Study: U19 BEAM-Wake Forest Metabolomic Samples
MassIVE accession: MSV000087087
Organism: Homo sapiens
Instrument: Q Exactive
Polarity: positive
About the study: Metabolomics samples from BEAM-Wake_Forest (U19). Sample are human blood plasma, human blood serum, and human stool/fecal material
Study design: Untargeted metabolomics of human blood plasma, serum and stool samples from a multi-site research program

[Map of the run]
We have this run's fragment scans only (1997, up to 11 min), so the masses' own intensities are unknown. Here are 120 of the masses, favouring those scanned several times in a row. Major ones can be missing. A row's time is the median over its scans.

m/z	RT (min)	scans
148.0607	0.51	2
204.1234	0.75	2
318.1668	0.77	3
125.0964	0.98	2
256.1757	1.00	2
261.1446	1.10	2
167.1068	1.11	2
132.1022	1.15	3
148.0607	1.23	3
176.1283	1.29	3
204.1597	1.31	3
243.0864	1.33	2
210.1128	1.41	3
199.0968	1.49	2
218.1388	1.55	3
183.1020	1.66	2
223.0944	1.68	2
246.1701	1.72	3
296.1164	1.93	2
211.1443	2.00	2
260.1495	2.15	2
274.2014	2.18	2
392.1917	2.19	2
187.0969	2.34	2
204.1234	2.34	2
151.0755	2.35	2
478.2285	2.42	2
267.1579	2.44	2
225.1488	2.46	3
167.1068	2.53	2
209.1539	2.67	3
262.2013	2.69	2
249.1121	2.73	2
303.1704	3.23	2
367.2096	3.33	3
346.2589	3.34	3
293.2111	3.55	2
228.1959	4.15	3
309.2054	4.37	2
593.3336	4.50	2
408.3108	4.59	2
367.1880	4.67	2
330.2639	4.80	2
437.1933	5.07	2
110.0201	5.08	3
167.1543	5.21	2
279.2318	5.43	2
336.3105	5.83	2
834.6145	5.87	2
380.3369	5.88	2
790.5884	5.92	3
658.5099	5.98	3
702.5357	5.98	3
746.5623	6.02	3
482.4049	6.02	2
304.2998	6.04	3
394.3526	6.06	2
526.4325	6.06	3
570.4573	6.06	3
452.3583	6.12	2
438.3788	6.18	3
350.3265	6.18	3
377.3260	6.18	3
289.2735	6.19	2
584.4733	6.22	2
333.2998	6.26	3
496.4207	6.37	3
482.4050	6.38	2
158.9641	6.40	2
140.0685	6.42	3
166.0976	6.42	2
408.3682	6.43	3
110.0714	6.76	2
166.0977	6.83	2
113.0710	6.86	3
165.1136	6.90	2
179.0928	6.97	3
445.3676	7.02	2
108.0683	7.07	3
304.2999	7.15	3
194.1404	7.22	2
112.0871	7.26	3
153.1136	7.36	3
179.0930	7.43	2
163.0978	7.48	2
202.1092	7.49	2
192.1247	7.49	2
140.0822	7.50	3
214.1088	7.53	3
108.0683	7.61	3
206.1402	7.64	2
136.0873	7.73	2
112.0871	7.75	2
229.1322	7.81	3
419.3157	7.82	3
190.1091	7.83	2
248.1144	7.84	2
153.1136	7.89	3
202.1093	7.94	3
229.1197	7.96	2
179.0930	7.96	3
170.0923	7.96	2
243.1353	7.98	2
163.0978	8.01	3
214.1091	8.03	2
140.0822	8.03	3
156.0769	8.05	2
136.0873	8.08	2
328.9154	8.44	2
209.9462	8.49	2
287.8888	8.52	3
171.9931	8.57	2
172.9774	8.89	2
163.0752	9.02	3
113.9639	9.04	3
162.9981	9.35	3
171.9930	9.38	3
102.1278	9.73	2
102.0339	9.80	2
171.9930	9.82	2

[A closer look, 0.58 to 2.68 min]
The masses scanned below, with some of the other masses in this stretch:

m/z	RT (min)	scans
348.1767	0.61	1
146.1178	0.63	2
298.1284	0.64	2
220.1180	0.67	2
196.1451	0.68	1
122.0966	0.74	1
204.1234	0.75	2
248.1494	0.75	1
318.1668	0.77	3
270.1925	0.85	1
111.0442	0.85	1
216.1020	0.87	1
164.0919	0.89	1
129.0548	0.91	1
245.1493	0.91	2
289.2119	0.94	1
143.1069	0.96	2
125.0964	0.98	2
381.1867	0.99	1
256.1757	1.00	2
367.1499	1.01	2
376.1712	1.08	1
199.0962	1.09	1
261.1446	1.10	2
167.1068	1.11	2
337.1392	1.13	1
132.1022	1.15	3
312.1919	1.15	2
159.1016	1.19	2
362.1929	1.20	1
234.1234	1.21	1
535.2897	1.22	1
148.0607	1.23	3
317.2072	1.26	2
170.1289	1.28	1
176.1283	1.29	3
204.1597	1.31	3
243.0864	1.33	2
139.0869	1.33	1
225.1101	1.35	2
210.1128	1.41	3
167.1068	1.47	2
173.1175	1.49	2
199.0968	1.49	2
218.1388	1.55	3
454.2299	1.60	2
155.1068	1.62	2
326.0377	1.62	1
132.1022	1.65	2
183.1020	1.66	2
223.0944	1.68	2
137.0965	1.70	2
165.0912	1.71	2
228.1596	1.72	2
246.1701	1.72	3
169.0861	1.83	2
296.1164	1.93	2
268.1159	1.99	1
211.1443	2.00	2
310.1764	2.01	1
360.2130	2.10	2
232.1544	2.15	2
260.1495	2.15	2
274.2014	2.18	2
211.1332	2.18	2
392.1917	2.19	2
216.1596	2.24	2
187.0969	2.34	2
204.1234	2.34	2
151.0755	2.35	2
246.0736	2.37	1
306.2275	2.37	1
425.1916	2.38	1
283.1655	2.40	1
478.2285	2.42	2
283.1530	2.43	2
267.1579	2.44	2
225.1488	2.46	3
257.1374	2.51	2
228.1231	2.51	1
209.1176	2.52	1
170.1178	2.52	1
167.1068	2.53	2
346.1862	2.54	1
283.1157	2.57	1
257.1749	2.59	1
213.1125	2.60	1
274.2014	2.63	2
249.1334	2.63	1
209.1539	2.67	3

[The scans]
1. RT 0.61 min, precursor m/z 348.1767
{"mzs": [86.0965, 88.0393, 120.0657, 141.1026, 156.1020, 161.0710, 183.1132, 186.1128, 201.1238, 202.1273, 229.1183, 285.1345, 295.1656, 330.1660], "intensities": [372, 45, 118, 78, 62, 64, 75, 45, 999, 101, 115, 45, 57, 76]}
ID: C14H26N3O7+; most likely C14H25N3O7 as [M+H]+. No structure assigned. Likely class: Polypeptides.
Peaks:
86.0965: C5H12N+
88.0393: C3H6NO2+
120.0657: C4H10NO3+
141.1026: C7H13N2O+
156.1020: C8H14NO2+
161.0710: C9H9N2O+
183.1132: C9H15N2O2+
186.1128: C9H16NO3+
201.1238: C9H17N2O3+
229.1183: C10H17N2O4+
330.1660: C14H24N3O6+ loss of H2O

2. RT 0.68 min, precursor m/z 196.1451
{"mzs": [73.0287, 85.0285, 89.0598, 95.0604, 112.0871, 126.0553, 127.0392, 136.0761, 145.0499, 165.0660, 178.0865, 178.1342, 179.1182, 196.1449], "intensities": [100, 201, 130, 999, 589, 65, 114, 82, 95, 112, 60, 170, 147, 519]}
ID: C10H18N3O+; most likely C10H17N3O as [M+H]+. No structure assigned. Likely class: Fatty Acyls.
Peaks:
95.0604: C5H7N2+
112.0871: C5H10N3+ loss of C5H8O
136.0761: C8H10NO+ loss of C2H8N2
178.1342: C10H16N3+ loss of H2O
179.1182: C10H15N2O+ loss of NH3
196.1449: precursor

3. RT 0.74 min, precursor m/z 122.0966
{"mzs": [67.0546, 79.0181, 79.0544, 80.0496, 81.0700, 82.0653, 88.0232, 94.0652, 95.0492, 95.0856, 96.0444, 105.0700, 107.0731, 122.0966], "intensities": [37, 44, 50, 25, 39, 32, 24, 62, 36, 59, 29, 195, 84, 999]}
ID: Ion formula C8H12N+; adduct and structure open.
Peaks:
67.0546: C5H7+ loss of C3H5N
79.0544: C6H7+ loss of C2H5N
80.0496: C5H6N+ loss of C3H6
81.0700: C6H9+ loss of C2H3N
82.0653: C5H8N+ loss of C3H4
94.0652: C6H8N+ loss of C2H4
95.0856: C7H11+ loss of HCN
105.0700: C8H9+ loss of NH3
107.0731: C7H9N+•
122.0966: precursor

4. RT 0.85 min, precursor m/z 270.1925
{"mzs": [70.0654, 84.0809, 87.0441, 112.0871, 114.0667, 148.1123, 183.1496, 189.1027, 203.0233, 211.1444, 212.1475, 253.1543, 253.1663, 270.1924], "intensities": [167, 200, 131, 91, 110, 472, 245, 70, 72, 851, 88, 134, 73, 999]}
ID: Tentative composition C12H24N5O2+.
Peaks:
70.0654: C4H8N+
84.0809: C5H10N+
87.0441: C4H7O2+
112.0871: C5H10N3+
114.0667: C4H8N3O+
148.1123: C10H14N+
183.1496: C10H19N2O+ loss of C2H5N3O
211.1444: C11H19N2O2+ loss of CH5N3
253.1663: C12H21N4O2+ loss of NH3
270.1924: precursor
Possible structures for C12H23N5O2 [M+H]+ (probability):
cyclo(L-Leu-Arg), CC(C)CC1NC(=O)C(CCCNC(=N)N)NC1=O: 0.32
other: 0.68

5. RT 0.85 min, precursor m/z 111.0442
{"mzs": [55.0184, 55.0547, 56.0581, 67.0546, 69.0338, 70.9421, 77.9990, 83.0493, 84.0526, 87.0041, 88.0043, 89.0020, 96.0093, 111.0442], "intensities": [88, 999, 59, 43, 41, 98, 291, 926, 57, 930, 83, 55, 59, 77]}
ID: Ion formula C6H7O2+; adduct and structure open. Possibly formed in the source.
Peaks:
55.0184: C3H3O+ loss of C3H4O
55.0547: C4H7+ loss of C2O2
67.0546: C5H7+ loss of CO2
69.0338: C4H5O+ loss of C2H2O
83.0493: C5H7O+ loss of CO
111.0442: precursor

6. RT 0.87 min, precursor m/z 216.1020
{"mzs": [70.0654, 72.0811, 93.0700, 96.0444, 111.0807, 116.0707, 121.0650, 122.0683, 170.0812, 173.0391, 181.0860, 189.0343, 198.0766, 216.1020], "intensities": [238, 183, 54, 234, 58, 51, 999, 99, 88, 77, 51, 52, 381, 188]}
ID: Ion formula C13H14NO2+; adduct and structure open.
Peaks:
70.0654: C4H8N+
93.0700: C7H9+
96.0444: C5H6NO+
111.0807: C7H11O+
116.0707: C5H10NO2+
121.0650: C8H9O+ loss of C5H5NO
216.1020: precursor

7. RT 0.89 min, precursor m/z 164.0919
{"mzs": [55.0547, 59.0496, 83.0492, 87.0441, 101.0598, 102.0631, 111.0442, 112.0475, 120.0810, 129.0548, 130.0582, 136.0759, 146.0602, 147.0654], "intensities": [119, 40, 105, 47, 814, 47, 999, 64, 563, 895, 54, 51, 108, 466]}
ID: [M+NH4]+ of C6H10O4, probably adipic acid, O=C(O)CCCCC(=O)O.
Peaks:
55.0547: C4H7+
59.0496: C3H7O+
83.0492: C5H7O+
87.0441: C4H7O2+ (piece *CCCC(=O)O)
101.0598: C5H9O2+ (piece *CCCCC(=O)O)
111.0442: C6H7O2+ loss of 2 H2O + NH3
129.0548: C6H9O3+ loss of H2O + NH3
147.0654: C6H11O4+ loss of NH3
Possible structures for C6H10O4 [M+NH4]+ (probability):
adipic acid, O=C(O)CCCCC(=O)O: 0.74
3-Methylglutaric acid, CC(CC(=O)O)CC(=O)O: 0.05
2-Methylglutaric acid, CC(CCC(=O)O)C(=O)O: 0.04
other: 0.17

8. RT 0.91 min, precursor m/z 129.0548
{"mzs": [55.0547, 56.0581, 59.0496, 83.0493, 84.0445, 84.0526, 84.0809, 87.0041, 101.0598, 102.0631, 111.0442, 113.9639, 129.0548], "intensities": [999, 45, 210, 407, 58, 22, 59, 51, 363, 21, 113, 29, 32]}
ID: Comes out with scan 7, and together they fit one molecule, C6H10O4, as [M+NH4]+ there and [M+H-H2O]+ here. So this ion is probably C6H9O3+.
Peaks:
55.0547: C4H7+ loss of C2H2O3
59.0496: C3H7O+ loss of C3H2O2
83.0493: C5H7O+ loss of CH2O2
101.0598: C5H9O2+ loss of CO
111.0442: C6H7O2+ loss of H2O
129.0548: precursor

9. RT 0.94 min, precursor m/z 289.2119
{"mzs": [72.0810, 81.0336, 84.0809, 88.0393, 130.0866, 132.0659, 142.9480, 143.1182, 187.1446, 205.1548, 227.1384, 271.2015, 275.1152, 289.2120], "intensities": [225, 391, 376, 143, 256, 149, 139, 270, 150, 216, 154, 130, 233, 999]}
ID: Tentative composition C14H29N2O4+.
Peaks:
72.0810: C4H10N+
81.0336: C5H5O+
84.0809: C5H10N+
88.0393: C3H6NO2+
130.0866: C6H12NO2+
132.0659: C5H10NO3+
143.1182: C7H15N2O+
187.1446: C9H19N2O2+
205.1548: C9H21N2O3+ loss of C5H8O
227.1384: C11H19N2O3+
271.2015: C14H27N2O3+ loss of H2O
289.2120: precursor

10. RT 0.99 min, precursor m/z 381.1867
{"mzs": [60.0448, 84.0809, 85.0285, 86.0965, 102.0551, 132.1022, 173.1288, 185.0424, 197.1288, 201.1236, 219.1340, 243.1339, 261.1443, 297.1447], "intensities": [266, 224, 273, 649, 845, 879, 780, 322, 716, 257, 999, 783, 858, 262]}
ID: C15H29N2O9+; most likely C15H28N2O9 as [M+H]+. No structure assigned.
Peaks:
60.0448: C2H6NO+
84.0809: C5H10N+
85.0285: C4H5O2+
86.0965: C5H12N+
102.0551: C4H8NO2+
132.1022: C6H14NO2+
173.1288: C8H17N2O2+
197.1288: C10H17N2O2+
201.1236: C9H17N2O3+
219.1340: C9H19N2O4+
243.1339: C11H19N2O4+
261.1443: C11H21N2O5+
297.1447: C14H21N2O5+

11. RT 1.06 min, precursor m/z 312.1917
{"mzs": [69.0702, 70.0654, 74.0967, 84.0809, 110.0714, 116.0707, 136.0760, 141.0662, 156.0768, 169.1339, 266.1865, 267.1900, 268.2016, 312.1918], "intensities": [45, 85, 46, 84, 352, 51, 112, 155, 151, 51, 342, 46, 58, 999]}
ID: C15H26N3O4+; most likely C15H25N3O4 as [M+H]+. No structure assigned. Likely class: Carboxylic acids and derivatives.
Peaks:
69.0702: C5H9+
70.0654: C4H8N+
74.0967: C4H12N+
84.0809: C5H10N+
110.0714: C5H8N3+
116.0707: C5H10NO2+
136.0760: C8H10NO+
141.0662: C6H9N2O2+
156.0768: C6H10N3O2+
169.1339: C9H17N2O+
266.1865: C14H24N3O2+ loss of CH2O2
268.2016: C14H26N3O2+ loss of CO2
312.1918: precursor
Possible structures for C15H25N3O4 [M+H]+ (probability):
CCCCCCCC(O)C(=O)NC(Cc1cnc[nH]1)C(=O)O (in silico): 0.06
O=C(CCCCCCCCO)NC(Cc1cnc[nH]1)C(=O)O (in silico): 0.04
CCCCCC(O)CCC(=O)NC(Cc1cnc[nH]1)C(=O)O (in silico): 0.03
other: 0.87

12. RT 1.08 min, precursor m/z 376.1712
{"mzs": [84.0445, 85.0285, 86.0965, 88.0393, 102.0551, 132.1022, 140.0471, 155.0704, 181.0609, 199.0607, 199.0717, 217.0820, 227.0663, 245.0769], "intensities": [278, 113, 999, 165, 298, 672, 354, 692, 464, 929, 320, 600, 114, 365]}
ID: C15H26N3O8+; most likely C15H25N3O8 as [M+H]+. No structure assigned.
Peaks:
84.0445: C4H6NO+
85.0285: C4H5O2+
86.0965: C5H12N+
88.0393: C3H6NO2+
102.0551: C4H8NO2+
132.1022: C6H14NO2+
140.0471: C7H8O3+•
155.0704: C8H11O3+
181.0609: C8H9N2O3+
199.0607: C9H11O5+
199.0717: C8H11N2O4+
217.0820: C8H13N2O5+
227.0663: C9H11N2O5+
245.0769: C9H13N2O6+

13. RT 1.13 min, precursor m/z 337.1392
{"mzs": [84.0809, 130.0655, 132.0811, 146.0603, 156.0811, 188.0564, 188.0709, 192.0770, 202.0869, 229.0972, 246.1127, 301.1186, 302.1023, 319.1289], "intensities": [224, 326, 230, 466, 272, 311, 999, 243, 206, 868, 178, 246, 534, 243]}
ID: C16H21N2O6+; most likely C16H20N2O6 as [M+H]+. No structure assigned.
Peaks:
84.0809: C5H10N+
130.0655: C9H8N+
132.0811: C9H10N+
146.0603: C9H8NO+
156.0811: C11H10N+
188.0564: C7H10NO5+
188.0709: C11H10NO2+
202.0869: C12H12NO2+
229.0972: C13H13N2O2+
246.1127: C14H16NO3+ loss of C2H5NO3
301.1186: C16H17N2O4+ loss of 2 H2O
302.1023: C16H16NO5+ loss of H2O + NH3
319.1289: C16H19N2O5+ loss of H2O

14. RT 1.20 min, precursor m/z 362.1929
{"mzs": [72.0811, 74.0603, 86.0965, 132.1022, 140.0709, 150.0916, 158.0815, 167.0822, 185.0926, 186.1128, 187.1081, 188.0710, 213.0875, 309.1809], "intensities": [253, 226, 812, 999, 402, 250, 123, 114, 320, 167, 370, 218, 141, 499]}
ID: C15H28N3O7+; most likely C15H27N3O7 as [M+H]+. No structure assigned.
Peaks:
72.0811: C4H10N+
74.0603: C3H8NO+
86.0965: C5H12N+
132.1022: C6H14NO2+
140.0709: C7H10NO2+
150.0916: C9H12NO+
158.0815: C7H12NO3+
167.0822: C8H11N2O2+
185.0926: C8H13N2O3+
186.1128: C9H16NO3+
187.1081: C8H15N2O3+
188.0710: C11H10NO2+
213.0875: C9H13N2O4+

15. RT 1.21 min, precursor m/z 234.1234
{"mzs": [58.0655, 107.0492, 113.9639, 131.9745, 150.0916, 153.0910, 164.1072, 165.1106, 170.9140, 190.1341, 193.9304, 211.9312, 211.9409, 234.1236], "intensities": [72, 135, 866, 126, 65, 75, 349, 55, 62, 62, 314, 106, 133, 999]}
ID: Tentative composition C12H16N3O2+. The call may need more than this one scan. Some main peaks are unassigned, so the spectrum may be mixed.

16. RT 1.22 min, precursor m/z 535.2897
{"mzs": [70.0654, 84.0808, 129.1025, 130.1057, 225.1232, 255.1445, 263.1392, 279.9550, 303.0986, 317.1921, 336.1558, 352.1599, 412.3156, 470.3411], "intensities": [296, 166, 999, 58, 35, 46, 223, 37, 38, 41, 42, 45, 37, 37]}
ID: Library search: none. No formula scored well. By mass alone: 129.1025 C6H13N2O+, 84.0808 C5H10N+, 70.0654 C4H8N+. Often a marker: 84.0808 (lysine or pipecolate immonium), 70.0654 (proline immonium); isomers are possible.

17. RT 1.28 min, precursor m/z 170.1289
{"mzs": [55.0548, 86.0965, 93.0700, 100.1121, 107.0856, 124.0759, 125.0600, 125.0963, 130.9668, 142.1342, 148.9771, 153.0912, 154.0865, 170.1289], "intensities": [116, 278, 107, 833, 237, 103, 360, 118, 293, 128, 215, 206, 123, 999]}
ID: Tentative composition C8H16N3O+. The call may need more than this one scan.
Peaks:
55.0548: C4H7+
86.0965: C5H12N+ loss of C3H4N2O
93.0700: C7H9+ loss of CH7N3O
100.1121: C6H14N+ loss of C2H2N2O
124.0759: C7H10NO+ loss of CH6N2
142.1342: C7H16N3+ loss of CO
170.1289: precursor
Possible structures for C8H15N3O [M+H]+ (probability):
2-amino-4-pentyl-1,4-dihydroimidazol-5-one, CCCCCC1N=C(N)NC1=O: 0.35
2-amino-4-methyl-4-(2-methylpropyl)-1H-imidazol-5-one, CC(C)CC1(C)N=C(N)NC1=O: 0.03
other: 0.62

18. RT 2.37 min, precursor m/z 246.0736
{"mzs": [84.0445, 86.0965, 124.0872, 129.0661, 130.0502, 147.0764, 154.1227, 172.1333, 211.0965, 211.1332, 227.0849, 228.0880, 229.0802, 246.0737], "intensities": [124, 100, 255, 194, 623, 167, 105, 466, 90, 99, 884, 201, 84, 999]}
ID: Ion formula C11H13NNaO4+; adduct and structure open. Another ion of the same compound would help confirm this.

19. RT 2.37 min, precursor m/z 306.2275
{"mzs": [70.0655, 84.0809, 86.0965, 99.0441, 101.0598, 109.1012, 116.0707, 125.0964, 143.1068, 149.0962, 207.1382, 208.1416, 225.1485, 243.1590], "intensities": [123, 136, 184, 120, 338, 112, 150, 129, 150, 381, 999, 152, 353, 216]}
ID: C15H32NO5+; most likely C15H28O5 as [M+NH4]+. No structure assigned.
Peaks:
99.0441: C5H7O2+
101.0598: C5H9O2+
109.1012: C8H13+
125.0964: C8H13O+
143.1068: C8H15O2+
149.0962: C10H13O+
207.1382: C13H19O2+
225.1485: C13H21O3+
243.1590: C13H23O4+

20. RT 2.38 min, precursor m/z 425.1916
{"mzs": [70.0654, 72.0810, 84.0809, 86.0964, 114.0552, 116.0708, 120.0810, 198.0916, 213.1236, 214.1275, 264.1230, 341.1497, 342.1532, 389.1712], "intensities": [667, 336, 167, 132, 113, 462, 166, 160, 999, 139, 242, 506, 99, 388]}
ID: C20H29N2O8+; most likely C20H28N2O8 as [M+H]+. No structure assigned.
Peaks:
70.0654: C4H8N+
72.0810: C4H10N+
84.0809: C5H10N+
86.0964: C5H12N+
114.0552: C5H8NO2+
116.0708: C5H10NO2+
120.0810: C8H10N+
198.0916: C13H12NO+
213.1236: C10H17N2O3+
264.1230: C14H18NO4+
341.1497: C19H21N2O4+
389.1712: C20H25N2O6+ loss of 2 H2O
Possible structures for C20H28N2O8 [M+H]+ (probability):
O=C(CNC(Cc1ccccc1)C(=O)N1CCCC1C(=O)O)C(O)C(O)C(O)CO (in silico): 0.12
O=C(O)C1CCCN1C(=O)C(Cc1ccccc1)NCC1(O)OC(CO)C(O)C1O (in silico): 0.04
other: 0.84

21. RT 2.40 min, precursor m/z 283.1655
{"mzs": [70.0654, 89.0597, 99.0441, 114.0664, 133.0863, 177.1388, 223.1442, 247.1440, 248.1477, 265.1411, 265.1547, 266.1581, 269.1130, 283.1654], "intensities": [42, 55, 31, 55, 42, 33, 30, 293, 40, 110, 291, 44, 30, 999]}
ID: Tentative composition C14H23N2O4+.
Peaks:
70.0654: C4H8N+
99.0441: C5H7O2+
177.1388: C11H17N2+
223.1442: C12H19N2O2+ loss of C2H4O2
247.1440: C14H19N2O2+ loss of 2 H2O
265.1547: C14H21N2O3+ loss of H2O
283.1654: precursor

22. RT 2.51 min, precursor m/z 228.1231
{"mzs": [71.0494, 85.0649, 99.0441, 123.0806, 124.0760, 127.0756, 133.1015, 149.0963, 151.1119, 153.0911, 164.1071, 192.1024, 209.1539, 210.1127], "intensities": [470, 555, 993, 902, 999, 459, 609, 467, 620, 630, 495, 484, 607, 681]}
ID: Ion formula C11H18NO4+; adduct and structure open.
Peaks:
71.0494: C4H7O+
85.0649: C5H9O+
99.0441: C5H7O2+
123.0806: C8H11O+
124.0760: C7H10NO+
127.0756: C7H11O2+
133.1015: C10H13+ loss of CH5NO4
149.0963: C10H13O+ loss of CH5NO3
151.1119: C10H15O+ loss of CH3NO3
153.0911: C9H13O2+ loss of C2H5NO2
164.1071: C10H14NO+ loss of CH2O2 + H2O
192.1024: C11H14NO2+ loss of 2 H2O
210.1127: C11H16NO3+ loss of H2O

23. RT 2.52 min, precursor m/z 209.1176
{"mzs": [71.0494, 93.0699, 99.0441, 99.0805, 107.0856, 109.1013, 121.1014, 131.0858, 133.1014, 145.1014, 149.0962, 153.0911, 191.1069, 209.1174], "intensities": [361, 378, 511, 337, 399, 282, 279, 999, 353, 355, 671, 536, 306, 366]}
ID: Ion formula C12H17O3+; adduct and structure open.
Peaks:
71.0494: C4H7O+
93.0699: C7H9+
99.0441: C5H7O2+
99.0805: C6H11O+
107.0856: C8H11+
109.1013: C8H13+
121.1014: C9H13+ loss of C3H4O3
131.0858: C10H11+ loss of C2H6O3
133.1014: C10H13+ loss of C2H4O3
145.1014: C11H13+ loss of CH2O2 + H2O
149.0962: C10H13O+ loss of C2H4O2
153.0911: C9H13O2+ loss of C3H4O
191.1069: C12H15O2+ loss of H2O
209.1174: precursor

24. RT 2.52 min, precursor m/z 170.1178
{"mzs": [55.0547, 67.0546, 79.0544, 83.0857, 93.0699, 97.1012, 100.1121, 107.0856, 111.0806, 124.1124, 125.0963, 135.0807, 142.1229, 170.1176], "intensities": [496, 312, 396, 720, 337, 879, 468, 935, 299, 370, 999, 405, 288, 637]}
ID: Ion formula C9H16NO2+; adduct and structure open.
Peaks:
55.0547: C4H7+
67.0546: C5H7+
79.0544: C6H7+ loss of C3H9NO2
83.0857: C6H11+ loss of C3H5NO2
93.0699: C7H9+ loss of C2H7NO2
97.1012: C7H13+ loss of C2H3NO2
100.1121: C6H14N+ loss of C3H2O2
107.0856: C8H11+ loss of CH5NO2
111.0806: C7H11O+ loss of C2H5NO
124.1124: C8H14N+ loss of CH2O2
125.0963: C8H13O+ loss of CH3NO
135.0807: C9H11O+ loss of H2O + NH3
142.1229: C8H16NO+ loss of CO
170.1176: precursor

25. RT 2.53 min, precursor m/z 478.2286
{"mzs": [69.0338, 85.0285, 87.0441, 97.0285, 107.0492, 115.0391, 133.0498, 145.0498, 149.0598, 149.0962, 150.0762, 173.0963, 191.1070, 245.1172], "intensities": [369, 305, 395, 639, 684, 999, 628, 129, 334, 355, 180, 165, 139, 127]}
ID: C21H32O11, [M+NH4]+, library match (level 2). SMILES CC(CCc1ccc(O)cc1)OC1OC(COC2OCC(O)(CO)C2O)C(O)C(O)C1O Regioisomers cannot be ruled out by MS2.
Peaks:
69.0338: C4H5O+
85.0285: C4H5O2+
87.0441: C4H7O2+
97.0285: C5H5O2+
107.0492: C7H7O+
115.0391: C5H7O3+
133.0498: C5H9O4+
145.0498: C6H9O4+
149.0598: C9H9O2+
149.0962: C10H13O+
150.0762: C5H12NO4+
173.0963: C12H13O+
191.1070: C12H15O2+
245.1172: C15H17O3+

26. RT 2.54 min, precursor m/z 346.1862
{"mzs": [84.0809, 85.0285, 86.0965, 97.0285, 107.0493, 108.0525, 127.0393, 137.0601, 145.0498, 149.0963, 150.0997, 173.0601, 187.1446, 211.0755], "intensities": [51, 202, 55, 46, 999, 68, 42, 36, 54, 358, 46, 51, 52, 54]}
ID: Ion formula C16H28NO7+; adduct and structure open. Likely class: Fatty Acyls.
Peaks:
85.0285: C4H5O2+
97.0285: C5H5O2+
107.0493: C7H7O+
127.0393: C6H7O3+
145.0498: C6H9O4+
149.0963: C10H13O+
173.0601: C11H9O2+

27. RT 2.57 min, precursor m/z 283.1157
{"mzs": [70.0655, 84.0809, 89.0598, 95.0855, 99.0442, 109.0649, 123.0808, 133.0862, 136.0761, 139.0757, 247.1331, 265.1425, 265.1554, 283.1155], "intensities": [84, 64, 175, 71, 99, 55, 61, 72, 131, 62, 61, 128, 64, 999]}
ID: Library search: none. No formula scored well. By mass alone: 139.0757 C8H11O2+, 136.0761 C8H10NO+, 133.0862 C6H13O3+, 123.0808 C8H11O+, 109.0649 C7H9O+, 99.0442 C5H7O2+, 95.0855 C7H11+, 89.0598 C4H9O2+, 84.0809 C5H10N+, 70.0655 C4H8N+. Often a marker: 136.0761 (tyrosine immonium), 133.0862 (polyethylene glycol unit), 89.0598 (polyethylene glycol unit); isomers are possible.

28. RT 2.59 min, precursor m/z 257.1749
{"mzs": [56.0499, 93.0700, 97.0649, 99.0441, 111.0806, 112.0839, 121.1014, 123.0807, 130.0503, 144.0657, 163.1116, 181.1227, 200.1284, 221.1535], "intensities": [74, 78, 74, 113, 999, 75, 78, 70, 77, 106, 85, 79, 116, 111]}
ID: Ion formula C14H25O4+; adduct and structure open.
Peaks:
93.0700: C7H9+
97.0649: C6H9O+
99.0441: C5H7O2+
111.0806: C7H11O+
121.1014: C9H13+
123.0807: C8H11O+
163.1116: C11H15O+
181.1227: C11H17O2+ loss of C3H8O2
221.1535: C14H21O2+ loss of 2 H2O

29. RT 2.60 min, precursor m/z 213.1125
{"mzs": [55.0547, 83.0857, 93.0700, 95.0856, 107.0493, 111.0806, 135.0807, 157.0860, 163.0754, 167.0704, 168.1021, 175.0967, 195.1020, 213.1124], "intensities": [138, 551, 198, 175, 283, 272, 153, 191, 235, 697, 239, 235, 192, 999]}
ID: Formula only (level 4): ion C11H17O4+; adduct uncertain.
Peaks:
55.0547: C4H7+
83.0857: C6H11+
93.0700: C7H9+
95.0856: C7H11+
107.0493: C7H7O+
111.0806: C7H11O+
135.0807: C9H11O+ loss of C2H6O3
157.0860: C8H13O3+ loss of C3H4O
163.0754: C10H11O2+
167.0704: C9H11O3+ loss of C2H6O
175.0967: C8H15O4+ loss of C3H2
195.1020: C11H15O3+ loss of H2O
213.1124: precursor

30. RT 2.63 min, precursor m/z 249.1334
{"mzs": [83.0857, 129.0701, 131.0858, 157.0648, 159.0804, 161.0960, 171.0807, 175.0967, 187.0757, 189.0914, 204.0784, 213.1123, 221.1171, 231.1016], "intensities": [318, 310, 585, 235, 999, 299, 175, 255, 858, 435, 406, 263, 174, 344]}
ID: Tentatively the lipid MG 8:1;O2 (C11H20O6, [M+H]+).

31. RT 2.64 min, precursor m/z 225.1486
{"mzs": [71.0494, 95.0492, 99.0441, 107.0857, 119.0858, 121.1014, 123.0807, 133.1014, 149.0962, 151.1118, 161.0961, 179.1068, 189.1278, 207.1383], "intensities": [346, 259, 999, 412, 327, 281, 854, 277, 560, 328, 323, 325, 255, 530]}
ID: C13H21O3+; most likely C13H20O3 as [M+H]+. No structure assigned.
Peaks:
71.0494: C4H7O+
95.0492: C6H7O+
99.0441: C5H7O2+
107.0857: C8H11+
119.0858: C9H11+
121.1014: C9H13+
123.0807: C8H11O+
133.1014: C10H13+ loss of C3H8O3
149.0962: C10H13O+ loss of C3H8O2
151.1118: C10H15O+ loss of C3H6O2
161.0961: C11H13O+
179.1068: C11H15O2+ loss of C2H6O
189.1278: C13H17O+ loss of 2 H2O
207.1383: C13H19O2+ loss of H2O

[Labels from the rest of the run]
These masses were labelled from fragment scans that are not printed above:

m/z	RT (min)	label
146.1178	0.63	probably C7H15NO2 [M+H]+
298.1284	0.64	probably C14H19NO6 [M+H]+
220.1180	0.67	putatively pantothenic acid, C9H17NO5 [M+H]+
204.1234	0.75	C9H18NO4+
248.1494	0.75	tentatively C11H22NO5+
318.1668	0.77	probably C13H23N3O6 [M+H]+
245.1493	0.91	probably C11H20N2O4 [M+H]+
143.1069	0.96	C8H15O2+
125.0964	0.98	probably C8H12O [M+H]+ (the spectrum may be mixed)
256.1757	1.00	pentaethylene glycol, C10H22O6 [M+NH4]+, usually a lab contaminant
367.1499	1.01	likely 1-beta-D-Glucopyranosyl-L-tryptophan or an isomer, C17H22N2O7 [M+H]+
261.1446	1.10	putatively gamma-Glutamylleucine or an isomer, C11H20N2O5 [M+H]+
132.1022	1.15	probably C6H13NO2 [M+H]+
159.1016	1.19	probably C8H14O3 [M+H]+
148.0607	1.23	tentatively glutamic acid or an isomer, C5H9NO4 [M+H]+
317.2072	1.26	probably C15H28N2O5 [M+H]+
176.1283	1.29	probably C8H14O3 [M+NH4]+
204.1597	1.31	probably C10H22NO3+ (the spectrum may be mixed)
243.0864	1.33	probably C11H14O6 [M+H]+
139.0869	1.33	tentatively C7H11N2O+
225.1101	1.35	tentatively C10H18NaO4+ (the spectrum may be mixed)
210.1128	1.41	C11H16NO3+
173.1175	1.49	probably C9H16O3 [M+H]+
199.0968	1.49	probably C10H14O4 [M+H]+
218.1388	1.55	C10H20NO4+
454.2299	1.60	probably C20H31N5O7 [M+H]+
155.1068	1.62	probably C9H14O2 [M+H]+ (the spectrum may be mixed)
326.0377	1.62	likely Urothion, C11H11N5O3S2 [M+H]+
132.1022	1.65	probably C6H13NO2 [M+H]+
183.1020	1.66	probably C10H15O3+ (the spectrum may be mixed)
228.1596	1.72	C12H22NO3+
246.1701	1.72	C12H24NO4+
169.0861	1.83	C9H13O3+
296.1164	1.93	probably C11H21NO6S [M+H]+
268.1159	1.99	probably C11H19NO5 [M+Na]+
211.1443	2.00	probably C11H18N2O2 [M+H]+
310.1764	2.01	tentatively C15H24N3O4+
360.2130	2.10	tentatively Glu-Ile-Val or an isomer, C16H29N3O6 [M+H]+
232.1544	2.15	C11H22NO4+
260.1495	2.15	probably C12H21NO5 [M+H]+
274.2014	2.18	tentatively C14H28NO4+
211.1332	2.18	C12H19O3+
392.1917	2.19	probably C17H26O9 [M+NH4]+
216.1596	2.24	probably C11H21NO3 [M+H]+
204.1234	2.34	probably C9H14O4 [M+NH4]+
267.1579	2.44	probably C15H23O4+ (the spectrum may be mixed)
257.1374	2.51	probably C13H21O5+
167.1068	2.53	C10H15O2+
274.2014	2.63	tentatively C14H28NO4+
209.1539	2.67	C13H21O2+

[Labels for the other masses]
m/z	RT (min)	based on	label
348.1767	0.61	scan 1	probably C14H25N3O7 [M+H]+
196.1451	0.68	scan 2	probably C10H17N3O [M+H]+
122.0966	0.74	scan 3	C8H12N+
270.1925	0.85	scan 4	tentatively C12H24N5O2+
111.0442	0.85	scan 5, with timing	probably [M+H-2H2O]+ of the molecule that gives 164.0919 (likely adipic acid)
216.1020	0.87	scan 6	C13H14NO2+
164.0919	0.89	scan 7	likely adipic acid, C6H10O4 [M+NH4]+
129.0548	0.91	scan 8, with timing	probably [M+H-H2O]+ of the molecule that gives 164.0919 (likely adipic acid)
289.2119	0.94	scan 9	tentatively C14H29N2O4+
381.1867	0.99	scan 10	probably C15H28N2O9 [M+H]+
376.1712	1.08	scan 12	probably C15H25N3O8 [M+H]+
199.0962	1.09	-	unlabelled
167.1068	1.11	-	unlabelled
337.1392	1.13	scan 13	probably C16H20N2O6 [M+H]+
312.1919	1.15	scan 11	probably C15H25N3O4 [M+H]+
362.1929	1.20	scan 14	probably C15H27N3O7 [M+H]+
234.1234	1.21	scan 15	tentatively C12H16N3O2+ (the spectrum may be mixed)
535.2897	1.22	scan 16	unlabelled
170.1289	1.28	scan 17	tentatively C8H16N3O+
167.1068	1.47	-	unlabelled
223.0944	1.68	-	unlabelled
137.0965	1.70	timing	probably [M+H-H2O]+ of the molecule that gives 155.1068 (C9H14O2)
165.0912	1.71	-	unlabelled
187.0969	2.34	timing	probably [M+H]+ of the molecule that gives 204.1234 (C9H14O4)
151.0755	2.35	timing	probably [M+H-2H2O]+ of the molecule that gives 204.1234 (C9H14O4)
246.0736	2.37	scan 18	probably C11H13NNaO4+
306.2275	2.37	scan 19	probably C15H28O5 [M+NH4]+
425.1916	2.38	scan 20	probably C20H28N2O8 [M+H]+
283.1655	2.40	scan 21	tentatively C14H23N2O4+
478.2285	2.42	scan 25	putatively CC(CCc1ccc(O)cc1)OC1OC(COC2OCC(O)(CO)C2O)C(O)C(O)C1O or an isomer, C21H32O11 [M+NH4]+
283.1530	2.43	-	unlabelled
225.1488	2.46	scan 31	probably C13H20O3 [M+H]+
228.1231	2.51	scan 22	C11H18NO4+
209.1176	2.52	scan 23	C12H17O3+
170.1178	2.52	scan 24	C9H16NO2+
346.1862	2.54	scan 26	C16H28NO7+
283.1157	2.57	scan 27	unlabelled
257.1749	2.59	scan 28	C14H25O4+
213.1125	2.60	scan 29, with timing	probably [M+H-2H2O]+ of the molecule that gives 249.1334 (tentatively MG 8:1;O2)
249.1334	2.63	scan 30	tentatively MG 8:1;O2, C11H20O6 [M+H]+

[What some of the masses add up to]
- At 0.89 min, 3 masses probably come from one molecule, likely adipic acid (C6H10O4): 164.0919 [M+NH4]+, 129.0548 [M+H-H2O]+ and 111.0442 [M+H-2H2O]+.
- At 1.62 min, 2 masses probably come from one molecule, C9H14O2: 155.1068 [M+H]+ and 137.0965 [M+H-H2O]+.
- At 2.34 min, 3 masses probably come from one molecule, C9H14O4: 204.1234 [M+NH4]+, 187.0969 [M+H]+ and 151.0755 [M+H-2H2O]+.
- At 2.63 min, 2 masses probably come from one molecule, tentatively MG 8:1;O2 (C11H20O6): 249.1334 [M+H]+ and 213.1125 [M+H-2H2O]+.